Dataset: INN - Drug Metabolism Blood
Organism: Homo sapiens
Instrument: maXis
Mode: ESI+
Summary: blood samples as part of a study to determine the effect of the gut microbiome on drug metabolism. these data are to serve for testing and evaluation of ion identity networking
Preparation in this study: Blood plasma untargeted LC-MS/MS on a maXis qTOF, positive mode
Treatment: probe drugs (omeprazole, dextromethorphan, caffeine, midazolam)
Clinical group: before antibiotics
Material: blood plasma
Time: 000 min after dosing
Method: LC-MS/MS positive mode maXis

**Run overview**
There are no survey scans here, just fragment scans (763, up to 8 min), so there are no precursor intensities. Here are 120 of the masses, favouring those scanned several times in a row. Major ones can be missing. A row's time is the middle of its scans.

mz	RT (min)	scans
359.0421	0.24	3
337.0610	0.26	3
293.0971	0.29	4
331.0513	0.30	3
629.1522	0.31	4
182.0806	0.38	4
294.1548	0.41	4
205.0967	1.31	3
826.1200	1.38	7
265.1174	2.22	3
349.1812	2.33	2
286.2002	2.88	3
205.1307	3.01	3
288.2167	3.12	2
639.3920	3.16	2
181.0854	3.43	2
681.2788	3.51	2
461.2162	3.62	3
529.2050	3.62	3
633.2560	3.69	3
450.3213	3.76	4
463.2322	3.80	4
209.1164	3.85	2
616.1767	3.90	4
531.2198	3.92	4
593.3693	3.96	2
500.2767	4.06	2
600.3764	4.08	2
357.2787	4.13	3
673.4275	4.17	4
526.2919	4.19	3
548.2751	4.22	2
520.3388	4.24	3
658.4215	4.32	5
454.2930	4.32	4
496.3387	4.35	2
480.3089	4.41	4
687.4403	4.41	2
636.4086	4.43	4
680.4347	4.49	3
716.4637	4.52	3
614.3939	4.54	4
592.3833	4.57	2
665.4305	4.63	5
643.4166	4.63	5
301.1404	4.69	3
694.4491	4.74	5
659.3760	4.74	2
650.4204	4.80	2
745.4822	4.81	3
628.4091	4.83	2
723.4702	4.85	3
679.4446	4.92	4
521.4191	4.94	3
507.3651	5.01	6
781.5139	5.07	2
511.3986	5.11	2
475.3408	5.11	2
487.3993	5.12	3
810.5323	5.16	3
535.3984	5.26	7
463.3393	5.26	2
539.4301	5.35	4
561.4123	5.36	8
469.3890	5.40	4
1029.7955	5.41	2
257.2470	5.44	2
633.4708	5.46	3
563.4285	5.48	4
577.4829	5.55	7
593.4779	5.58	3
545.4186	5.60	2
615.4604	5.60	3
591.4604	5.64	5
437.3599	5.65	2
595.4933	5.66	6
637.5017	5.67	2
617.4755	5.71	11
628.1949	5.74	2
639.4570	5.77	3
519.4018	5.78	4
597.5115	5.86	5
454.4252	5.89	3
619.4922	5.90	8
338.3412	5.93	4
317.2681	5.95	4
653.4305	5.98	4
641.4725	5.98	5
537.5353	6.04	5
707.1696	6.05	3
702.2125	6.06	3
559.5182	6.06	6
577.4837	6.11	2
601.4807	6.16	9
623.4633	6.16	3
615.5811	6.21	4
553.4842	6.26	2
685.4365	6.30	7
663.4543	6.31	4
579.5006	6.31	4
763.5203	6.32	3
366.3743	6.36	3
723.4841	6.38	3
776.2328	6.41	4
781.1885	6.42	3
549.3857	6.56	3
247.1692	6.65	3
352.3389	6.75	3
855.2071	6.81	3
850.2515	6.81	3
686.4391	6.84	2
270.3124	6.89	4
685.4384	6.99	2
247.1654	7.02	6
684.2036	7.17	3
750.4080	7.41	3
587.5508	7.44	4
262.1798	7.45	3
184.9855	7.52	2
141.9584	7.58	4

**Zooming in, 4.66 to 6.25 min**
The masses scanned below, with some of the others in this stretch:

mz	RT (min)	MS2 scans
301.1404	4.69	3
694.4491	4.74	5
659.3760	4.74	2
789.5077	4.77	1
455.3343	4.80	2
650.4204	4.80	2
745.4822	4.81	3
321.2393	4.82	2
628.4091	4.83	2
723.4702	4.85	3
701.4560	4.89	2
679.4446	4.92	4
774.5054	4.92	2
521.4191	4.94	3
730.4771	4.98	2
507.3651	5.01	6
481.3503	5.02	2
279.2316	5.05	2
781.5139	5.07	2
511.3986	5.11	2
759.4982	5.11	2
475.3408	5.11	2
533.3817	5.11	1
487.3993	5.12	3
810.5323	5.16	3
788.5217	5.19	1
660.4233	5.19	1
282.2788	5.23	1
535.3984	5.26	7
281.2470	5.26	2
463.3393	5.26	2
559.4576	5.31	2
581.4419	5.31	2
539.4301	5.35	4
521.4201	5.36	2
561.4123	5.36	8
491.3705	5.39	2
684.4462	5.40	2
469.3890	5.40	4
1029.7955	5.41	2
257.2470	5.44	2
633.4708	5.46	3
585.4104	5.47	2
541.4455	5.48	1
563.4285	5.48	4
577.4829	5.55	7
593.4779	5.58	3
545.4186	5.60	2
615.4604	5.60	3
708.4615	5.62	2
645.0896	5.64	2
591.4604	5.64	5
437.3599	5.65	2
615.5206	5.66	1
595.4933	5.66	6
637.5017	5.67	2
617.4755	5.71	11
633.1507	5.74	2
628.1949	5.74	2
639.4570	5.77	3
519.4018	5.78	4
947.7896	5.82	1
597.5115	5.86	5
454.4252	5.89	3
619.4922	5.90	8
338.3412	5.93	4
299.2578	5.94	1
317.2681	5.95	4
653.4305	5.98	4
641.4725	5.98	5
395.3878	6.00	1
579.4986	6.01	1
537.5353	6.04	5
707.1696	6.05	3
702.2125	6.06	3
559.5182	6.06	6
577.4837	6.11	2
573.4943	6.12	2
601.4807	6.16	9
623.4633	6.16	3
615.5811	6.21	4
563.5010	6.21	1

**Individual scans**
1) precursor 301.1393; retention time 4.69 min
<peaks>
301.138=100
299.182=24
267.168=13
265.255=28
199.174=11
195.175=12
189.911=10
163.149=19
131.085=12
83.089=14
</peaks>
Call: Best ion formula, uncertain: C16H22NaO4+. A better scan would help confirm this.

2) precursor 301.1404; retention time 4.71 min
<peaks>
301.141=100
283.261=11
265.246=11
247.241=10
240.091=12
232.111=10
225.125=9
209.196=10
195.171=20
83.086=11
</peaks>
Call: Best ion formula, uncertain: C16H22NaO4+. A better scan would help confirm this.

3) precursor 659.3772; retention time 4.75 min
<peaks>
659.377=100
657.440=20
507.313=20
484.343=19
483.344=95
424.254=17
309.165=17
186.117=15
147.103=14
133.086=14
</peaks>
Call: Best ion formula, uncertain: C35H56NaO10+. A better scan would help confirm this. Confidence 0.81.
Peak assignments: m/z 147.103 C7H15O3+ | m/z 483.344 C29H48NaO4+ | m/z 659.377 C35H56NaO10+ (precursor)

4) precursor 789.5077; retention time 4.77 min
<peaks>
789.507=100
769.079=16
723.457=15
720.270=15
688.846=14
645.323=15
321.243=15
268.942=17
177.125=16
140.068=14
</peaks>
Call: Best ion formula, uncertain: C43H75NaO9P+. This ion alone may not settle the call.

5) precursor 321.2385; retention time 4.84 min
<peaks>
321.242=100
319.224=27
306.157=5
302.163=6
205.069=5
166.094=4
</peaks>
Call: The ion is C20H33O3+. A better scan would help confirm this.

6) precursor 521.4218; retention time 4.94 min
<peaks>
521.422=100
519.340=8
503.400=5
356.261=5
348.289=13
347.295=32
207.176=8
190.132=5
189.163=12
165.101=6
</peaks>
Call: Best ion formula, uncertain: C32H57O5+. A better scan would help confirm this.

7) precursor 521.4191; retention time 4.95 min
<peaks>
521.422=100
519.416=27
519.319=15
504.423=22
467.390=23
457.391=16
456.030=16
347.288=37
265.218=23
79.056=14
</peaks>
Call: Best ion formula, uncertain: C32H57O5+. A better scan would help confirm this. Some main peaks are unassigned, so the spectrum may be mixed.

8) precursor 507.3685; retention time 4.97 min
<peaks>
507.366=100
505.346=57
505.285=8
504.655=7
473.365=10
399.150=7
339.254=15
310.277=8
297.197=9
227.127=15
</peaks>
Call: Best ion formula, uncertain: C28H52NaO6+. A better scan would help confirm this.

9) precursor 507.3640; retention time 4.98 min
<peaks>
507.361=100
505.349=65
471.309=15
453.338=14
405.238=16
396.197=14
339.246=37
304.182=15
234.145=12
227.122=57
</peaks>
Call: Best ion formula, uncertain: C28H52NaO6+. A better scan would help confirm this.

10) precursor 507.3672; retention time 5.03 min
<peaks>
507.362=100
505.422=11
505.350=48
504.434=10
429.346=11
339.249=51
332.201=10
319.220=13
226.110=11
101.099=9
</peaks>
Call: Best ion formula, uncertain: C28H52NaO6+. A better scan would help confirm this.

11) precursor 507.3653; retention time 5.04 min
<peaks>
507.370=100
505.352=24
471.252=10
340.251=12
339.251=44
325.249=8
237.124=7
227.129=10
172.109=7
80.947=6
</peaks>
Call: Best ion formula, uncertain: C28H52NaO6+. A better scan would help confirm this.

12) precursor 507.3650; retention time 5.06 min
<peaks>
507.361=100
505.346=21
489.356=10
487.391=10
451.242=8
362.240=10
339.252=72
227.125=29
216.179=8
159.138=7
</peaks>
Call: Best ion formula, uncertain: C28H52NaO6+. A better scan would help confirm this. Confidence 0.66.
Peak assignments: m/z 159.138 C9H19O2+ | m/z 227.125 C10H20NaO4+ | m/z 489.356 C28H50NaO5+ loss of H2O | m/z 507.361 C28H52NaO6+ (precursor)

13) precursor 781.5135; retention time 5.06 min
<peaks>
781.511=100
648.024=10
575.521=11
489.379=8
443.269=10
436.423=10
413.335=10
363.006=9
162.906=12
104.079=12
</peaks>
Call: Best ion formula, uncertain: C42H79KO8P+. This ion alone may not settle the call.

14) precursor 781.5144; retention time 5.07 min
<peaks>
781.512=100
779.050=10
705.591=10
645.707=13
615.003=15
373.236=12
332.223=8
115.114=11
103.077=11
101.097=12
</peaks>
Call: Best ion formula, uncertain: C42H79KO8P+. This ion alone may not settle the call.

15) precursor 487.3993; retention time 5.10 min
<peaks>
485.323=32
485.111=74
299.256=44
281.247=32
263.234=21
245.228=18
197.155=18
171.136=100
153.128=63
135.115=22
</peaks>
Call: Best ion formula, uncertain: C28H55O6+.

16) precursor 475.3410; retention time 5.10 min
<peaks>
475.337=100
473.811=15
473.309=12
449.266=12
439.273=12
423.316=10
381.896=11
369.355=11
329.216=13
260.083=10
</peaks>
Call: Best ion formula, uncertain: C29H47O5+. A better scan would help confirm this.

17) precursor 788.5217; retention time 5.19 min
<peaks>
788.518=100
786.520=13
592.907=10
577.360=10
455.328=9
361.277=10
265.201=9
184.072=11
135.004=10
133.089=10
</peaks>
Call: The ion is best explained as C45H75NO8P+.
Peak assignments: m/z 184.072 C5H15NO4P+ | m/z 265.201 C13H29O5+ | m/z 455.328 C26H48O4P+ | m/z 788.518 C45H75NO8P+ (precursor)

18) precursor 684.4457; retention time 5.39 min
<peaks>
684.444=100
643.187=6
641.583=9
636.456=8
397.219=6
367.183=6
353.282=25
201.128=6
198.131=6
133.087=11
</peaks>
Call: Not annotated.

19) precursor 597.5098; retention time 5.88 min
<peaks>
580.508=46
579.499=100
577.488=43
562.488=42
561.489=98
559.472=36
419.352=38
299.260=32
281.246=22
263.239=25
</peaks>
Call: Likely formula C36H68O6 ([M+H]+, ion C36H69O6+). Confidence 0.70.
Peak assignments: m/z 263.239 C18H31O+ | m/z 281.246 C18H33O2+ | m/z 299.260 C18H35O3+ | m/z 561.489 C36H65O4+ loss of 2 H2O | m/z 579.499 C36H67O5+ loss of H2O

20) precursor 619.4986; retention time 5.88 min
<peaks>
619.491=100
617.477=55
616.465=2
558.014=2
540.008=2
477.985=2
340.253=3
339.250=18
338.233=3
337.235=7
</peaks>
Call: Appears at about the same time as scan 19, and together they fit one molecule, C36H68O6, as [M+H]+ there and [M+Na]+ here. So this ion is probably C36H68NaO6+.

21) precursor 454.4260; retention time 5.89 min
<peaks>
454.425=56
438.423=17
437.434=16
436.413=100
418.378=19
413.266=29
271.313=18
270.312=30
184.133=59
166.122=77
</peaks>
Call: Best ion formula, uncertain: C28H56NO3+. Confidence 0.83.
Peak assignments: m/z 166.122 C10H16NO+ | m/z 184.133 C10H18NO2+ | m/z 270.312 C18H40N+ | m/z 436.413 C28H54NO2+ loss of H2O | m/z 454.425 C28H56NO3+ (precursor)

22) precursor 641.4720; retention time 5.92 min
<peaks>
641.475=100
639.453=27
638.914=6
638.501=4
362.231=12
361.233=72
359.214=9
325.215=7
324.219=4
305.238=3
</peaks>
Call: Best ion formula, uncertain: C40H65O6+. A better scan would help confirm this. Confidence 0.65.
Peak assignments: m/z 325.215 C22H29O2+ | m/z 361.233 C22H33O4+ | m/z 641.475 C40H65O6+ (precursor)

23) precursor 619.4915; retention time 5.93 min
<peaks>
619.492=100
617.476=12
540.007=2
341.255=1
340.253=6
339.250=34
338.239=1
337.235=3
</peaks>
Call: Appears at about the same time as scan 19, and the two masses fit one molecule, C36H68O6, as [M+H]+ there and [M+Na]+ here. That would make the ion C36H68NaO6+.

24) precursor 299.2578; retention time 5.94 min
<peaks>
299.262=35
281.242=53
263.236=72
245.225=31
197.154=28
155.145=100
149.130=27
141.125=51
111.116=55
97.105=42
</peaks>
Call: The ion is C18H35O3+. Confidence 0.98.
Peak assignments: m/z 111.116 C8H15+ | m/z 155.145 C10H19O+ | m/z 197.154 C12H21O2+ | m/z 245.225 C18H29+ loss of 3 H2O | m/z 263.236 C18H31O+ loss of 2 H2O

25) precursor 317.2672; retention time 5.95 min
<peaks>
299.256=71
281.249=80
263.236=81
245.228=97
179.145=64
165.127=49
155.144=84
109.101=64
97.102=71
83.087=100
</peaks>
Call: Best ion formula, uncertain: C18H37O4+. Confidence 0.75.
Peak assignments: m/z 83.087 C6H11+ | m/z 97.102 C7H13+ | m/z 109.101 C8H13+ | m/z 155.144 C10H19O+ | m/z 165.127 C11H17O+ | m/z 245.228 C18H29+ | m/z 263.236 C18H31O+ loss of 3 H2O | m/z 281.249 C18H33O2+ loss of 2 H2O | m/z 299.256 C18H35O3+ loss of H2O

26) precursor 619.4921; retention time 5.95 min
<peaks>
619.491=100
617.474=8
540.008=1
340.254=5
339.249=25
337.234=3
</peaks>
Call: Elutes with scan 19, and together they fit one molecule, C36H68O6, as [M+H]+ there and [M+Na]+ here. So this ion is probably C36H68NaO6+.

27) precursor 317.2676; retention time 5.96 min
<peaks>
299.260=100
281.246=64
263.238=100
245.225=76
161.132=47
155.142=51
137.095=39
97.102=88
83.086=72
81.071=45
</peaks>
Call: [M+H]+ of C18H36O4; a weak lead is 9,10-Dihydroxystearic acid, CCCCCCCCC(O)C(O)CCCCCCCC(=O)O or something close to it. A better scan would help confirm this. Confidence 0.54.
Chance of each structure for C18H36O4 [M+H]+: 0.37 9,10-Dihydroxystearic acid, CCCCCCCCC(O)C(O)CCCCCCCC(=O)O | 0.06 9,18-dihydroxyoctadecanoic acid, O=C(O)CCCCCCCC(O)CCCCCCCCCO | 0.57 not listed
Peak assignments: m/z 81.071 C6H9+ | m/z 83.086 C6H11+ | m/z 97.102 C7H13+ | m/z 137.095 C9H13O+ | m/z 155.142 C10H19O+ | m/z 161.132 C12H17+ | m/z 245.225 C18H29+ | m/z 263.238 C18H31O+ loss of 3 H2O | m/z 281.246 C18H33O2+ loss of 2 H2O | m/z 299.260 C18H35O3+ loss of H2O

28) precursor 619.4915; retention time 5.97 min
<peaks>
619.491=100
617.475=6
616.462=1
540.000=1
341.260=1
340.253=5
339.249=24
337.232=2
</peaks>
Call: Comes out with scan 19, and the two masses fit one molecule, C36H68O6, as [M+H]+ there and [M+Na]+ here. So this ion is probably C36H68NaO6+.
Peak assignments: m/z 337.232 C18H34NaO4+ | m/z 619.491 C36H68NaO6+ (precursor)

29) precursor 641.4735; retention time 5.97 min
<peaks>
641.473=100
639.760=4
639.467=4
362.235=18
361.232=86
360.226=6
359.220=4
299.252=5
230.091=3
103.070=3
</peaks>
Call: Best ion formula, uncertain: C40H65O6+. A better scan would help confirm this. Some main peaks are unassigned, so the spectrum may be mixed.

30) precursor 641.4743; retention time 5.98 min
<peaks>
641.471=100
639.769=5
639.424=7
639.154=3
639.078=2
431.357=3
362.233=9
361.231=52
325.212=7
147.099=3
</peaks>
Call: Best ion formula, uncertain: C40H65O6+. A better scan would help confirm this.

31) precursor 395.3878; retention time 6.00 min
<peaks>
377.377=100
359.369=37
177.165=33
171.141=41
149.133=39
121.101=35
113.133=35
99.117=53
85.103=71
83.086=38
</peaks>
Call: Best ion formula, uncertain: C26H51O2+. Confidence 0.86.
Chance of each structure for C26H52O3 [M+H-H2O]+: 0.05 20-hydroxyhexacosanoic acid, CCCCCCC(O)CCCCCCCCCCCCCCCCCCC(=O)O | 0.03 9-hydroxyhexacosanoic acid, CCCCCCCCCCCCCCCCCC(O)CCCCCCCC(=O)O | 0.03 25-hydroxyhexacosanoic acid, CC(O)CCCCCCCCCCCCCCCCCCCCCCCC(=O)O | 0.89 not listed
Peak assignments: m/z 83.086 C6H11+ | m/z 85.103 C6H13+ | m/z 99.117 C7H15+ | m/z 113.133 C8H17+ | m/z 121.101 C9H13+ | m/z 149.133 C11H17+ | m/z 177.165 C13H21+ | m/z 359.369 C26H47+ loss of 2 H2O | m/z 377.377 C26H49O+ loss of H2O

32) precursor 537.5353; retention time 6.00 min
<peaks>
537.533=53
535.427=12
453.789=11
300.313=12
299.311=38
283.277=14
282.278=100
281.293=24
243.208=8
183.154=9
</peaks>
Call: Best ion formula, uncertain: C34H69N2O2+. Confidence 0.64.
Chance of each structure for C34H68N2O2 [M+H]+: 0.39 N-[2-(hexadecanoylamino)ethyl]hexadecanamide, CCCCCCCCCCCCCCCC(=O)NCCNC(=O)CCCCCCCCCCCCCCC | 0.61 not listed
Peak assignments: m/z 243.208 C13H27N2O2+ | m/z 281.293 C18H37N2+ | m/z 282.278 C18H36NO+ | m/z 283.277 C17H35N2O+ | m/z 537.533 C34H69N2O2+ (precursor)

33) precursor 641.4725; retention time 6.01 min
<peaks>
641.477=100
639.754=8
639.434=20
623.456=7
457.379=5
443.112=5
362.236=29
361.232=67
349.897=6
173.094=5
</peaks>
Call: Best ion formula, uncertain: C40H65O6+. A better scan would help confirm this. Some main peaks are unassigned, so the spectrum may be mixed.

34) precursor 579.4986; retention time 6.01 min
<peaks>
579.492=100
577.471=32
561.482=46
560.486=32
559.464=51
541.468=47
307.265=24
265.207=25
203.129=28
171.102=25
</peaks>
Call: Best ion formula, uncertain: C36H67O5+.

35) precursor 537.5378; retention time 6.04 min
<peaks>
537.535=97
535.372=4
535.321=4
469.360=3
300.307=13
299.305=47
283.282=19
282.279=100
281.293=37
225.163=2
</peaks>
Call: [M+H]+ of C34H68N2O2; a weak lead is N-[2-(hexadecanoylamino)ethyl]hexadecanamide, CCCCCCCCCCCCCCCC(=O)NCCNC(=O)CCCCCCCCCCCCCCC or something close to it. Confidence 0.63. Class: Fatty Acyls. A better scan would help confirm this.
Peak assignments: m/z 281.293 C18H37N2+ | m/z 282.279 C18H36NO+ | m/z 299.305 C18H39N2O+ | m/z 537.535 C34H69N2O2+ (precursor)

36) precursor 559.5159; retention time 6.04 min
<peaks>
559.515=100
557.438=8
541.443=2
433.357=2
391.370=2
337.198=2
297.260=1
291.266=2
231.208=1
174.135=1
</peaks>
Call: Appears at about the same time as scan 35, and together they fit one molecule, C34H68N2O2, as [M+H]+ there and [M+Na]+ here. So this ion is probably C34H68N2NaO2+.

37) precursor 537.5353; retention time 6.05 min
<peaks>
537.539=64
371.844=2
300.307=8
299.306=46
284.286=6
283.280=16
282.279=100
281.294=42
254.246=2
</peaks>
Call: [M+H]+ of C34H68N2O2; a weak lead is N-[2-(hexadecanoylamino)ethyl]hexadecanamide, CCCCCCCCCCCCCCCC(=O)NCCNC(=O)CCCCCCCCCCCCCCC or something close to it. Confidence 0.63. Class: Fatty Acyls. A better scan would help confirm this.
Peak assignments: m/z 281.294 C18H37N2+ | m/z 282.279 C18H36NO+ | m/z 299.306 C18H39N2O+ | m/z 537.539 C34H69N2O2+ (precursor)

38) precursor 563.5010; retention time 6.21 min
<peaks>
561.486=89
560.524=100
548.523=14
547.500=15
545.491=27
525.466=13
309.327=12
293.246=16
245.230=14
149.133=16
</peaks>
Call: Best ion formula, uncertain: C36H67O4+. A better scan would help confirm this.

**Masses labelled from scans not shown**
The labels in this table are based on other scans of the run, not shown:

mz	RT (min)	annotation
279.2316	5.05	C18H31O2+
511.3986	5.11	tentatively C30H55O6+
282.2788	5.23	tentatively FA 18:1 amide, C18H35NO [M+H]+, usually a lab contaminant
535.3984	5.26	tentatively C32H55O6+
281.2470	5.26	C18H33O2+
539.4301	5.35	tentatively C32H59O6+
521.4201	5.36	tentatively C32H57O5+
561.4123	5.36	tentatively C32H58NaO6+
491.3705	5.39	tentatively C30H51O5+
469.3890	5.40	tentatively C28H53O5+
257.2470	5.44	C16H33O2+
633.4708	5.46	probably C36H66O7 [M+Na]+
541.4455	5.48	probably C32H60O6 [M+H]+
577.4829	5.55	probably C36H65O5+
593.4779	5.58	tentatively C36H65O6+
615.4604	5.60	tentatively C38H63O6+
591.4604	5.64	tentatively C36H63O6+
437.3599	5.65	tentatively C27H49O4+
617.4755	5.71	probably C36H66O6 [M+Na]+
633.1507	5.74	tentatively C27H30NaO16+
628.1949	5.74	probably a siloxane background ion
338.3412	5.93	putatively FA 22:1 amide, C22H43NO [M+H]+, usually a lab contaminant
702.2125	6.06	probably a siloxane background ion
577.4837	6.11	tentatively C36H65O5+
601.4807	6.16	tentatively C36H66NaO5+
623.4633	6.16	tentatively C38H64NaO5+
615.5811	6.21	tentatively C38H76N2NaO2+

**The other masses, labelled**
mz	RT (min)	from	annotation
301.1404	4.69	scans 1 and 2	tentatively C16H22NaO4+
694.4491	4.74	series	probably an ethoxylated polymer, in a series with steps of C2H4O
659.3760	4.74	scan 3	tentatively C35H56NaO10+
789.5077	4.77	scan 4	tentatively C43H75NaO9P+, in a PEG-type series, so probably a contaminant
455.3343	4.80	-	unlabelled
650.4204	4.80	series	probably an ethoxylated polymer, in a series with steps of C2H4O
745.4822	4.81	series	probably an ethoxylated polymer, in a series with steps of C2H4O
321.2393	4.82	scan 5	probably C20H33O3+
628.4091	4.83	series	probably an ethoxylated polymer, in a series with steps of C2H4O
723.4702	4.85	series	probably an ethoxylated polymer, in a series with steps of C2H4O
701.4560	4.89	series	probably an ethoxylated polymer, in a series with steps of C2H4O
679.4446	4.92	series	probably an ethoxylated polymer, in a series with steps of C2H4O
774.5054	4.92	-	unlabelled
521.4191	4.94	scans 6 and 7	tentatively C32H57O5+
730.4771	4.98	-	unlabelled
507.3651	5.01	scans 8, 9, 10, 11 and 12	tentatively C28H52NaO6+
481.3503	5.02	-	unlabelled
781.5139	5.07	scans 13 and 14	tentatively C42H79KO8P+
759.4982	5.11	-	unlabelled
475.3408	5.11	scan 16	tentatively C29H47O5+
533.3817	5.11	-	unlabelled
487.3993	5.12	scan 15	tentatively C28H55O6+
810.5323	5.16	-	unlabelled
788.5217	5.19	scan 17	C45H75NO8P+
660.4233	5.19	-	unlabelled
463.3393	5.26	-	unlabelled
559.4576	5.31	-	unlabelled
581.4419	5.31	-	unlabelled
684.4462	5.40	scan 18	unlabelled
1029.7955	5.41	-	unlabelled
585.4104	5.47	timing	probably [M+2Na-H]+ of the molecule that gives 541.4455 (C32H60O6)
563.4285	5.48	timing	probably [M+Na]+ of the molecule that gives 541.4455 (C32H60O6)
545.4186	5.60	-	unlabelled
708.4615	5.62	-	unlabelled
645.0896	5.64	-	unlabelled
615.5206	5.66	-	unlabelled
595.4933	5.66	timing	probably [M+H]+ of the molecule that gives 617.4755 (C36H66O6)
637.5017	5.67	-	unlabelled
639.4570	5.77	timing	probably [M+2Na-H]+ of the molecule that gives 617.4755 (C36H66O6)
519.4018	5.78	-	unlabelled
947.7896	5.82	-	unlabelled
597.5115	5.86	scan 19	probably C36H68O6 [M+H]+
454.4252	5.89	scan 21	tentatively C28H56NO3+
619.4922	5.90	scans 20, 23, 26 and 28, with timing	probably [M+Na]+ of the molecule that gives 597.5115 (C36H68O6)
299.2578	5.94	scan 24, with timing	probably [M+H-H2O]+ of the molecule that gives 317.2681 (tentatively 9,10-Dihydroxystearic acid or an isomer)
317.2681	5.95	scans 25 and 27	tentatively 9,10-Dihydroxystearic acid or an isomer, C18H36O4 [M+H]+
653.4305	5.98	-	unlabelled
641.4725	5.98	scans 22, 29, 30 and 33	tentatively C40H65O6+
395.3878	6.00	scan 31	tentatively C26H51O2+
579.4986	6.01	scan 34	tentatively C36H67O5+
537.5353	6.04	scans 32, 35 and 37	tentatively N-[2-(hexadecanoylamino)ethyl]hexadecanamide or an isomer, C34H68N2O2 [M+H]+, usually a lab contaminant
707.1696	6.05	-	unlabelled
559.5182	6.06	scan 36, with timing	probably [M+Na]+ of the molecule that gives 537.5353 (tentatively N-[2-(hexadecanoylamino)ethyl]hexadecanamide or an isomer), usually a lab contaminant
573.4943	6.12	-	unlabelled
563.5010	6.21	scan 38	tentatively C36H67O4+

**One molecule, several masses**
- At 5.48 min, 3 masses probably come from one molecule, C32H60O6: 541.4455 [M+H]+, 563.4285 [M+Na]+ and 585.4104 [M+2Na-H]+.
- At 5.71 min, 3 masses probably come from one molecule, C36H66O6: 617.4755 [M+Na]+, 595.4933 [M+H]+ and 639.4570 [M+2Na-H]+.
- At 5.86 min, 2 masses probably come from one molecule, C36H68O6: 597.5115 [M+H]+ and 619.4922 [M+Na]+.
- At 5.95 min, 2 masses probably come from one molecule, tentatively 9,10-Dihydroxystearic acid or an isomer (C18H36O4): 317.2681 [M+H]+ and 299.2578 [M+H-H2O]+.
- At 6.04 min, 2 masses probably come from one molecule, tentatively N-[2-(hexadecanoylamino)ethyl]hexadecanamide or an isomer (C34H68N2O2), usually a lab contaminant: 537.5353 [M+H]+ and 559.5182 [M+Na]+.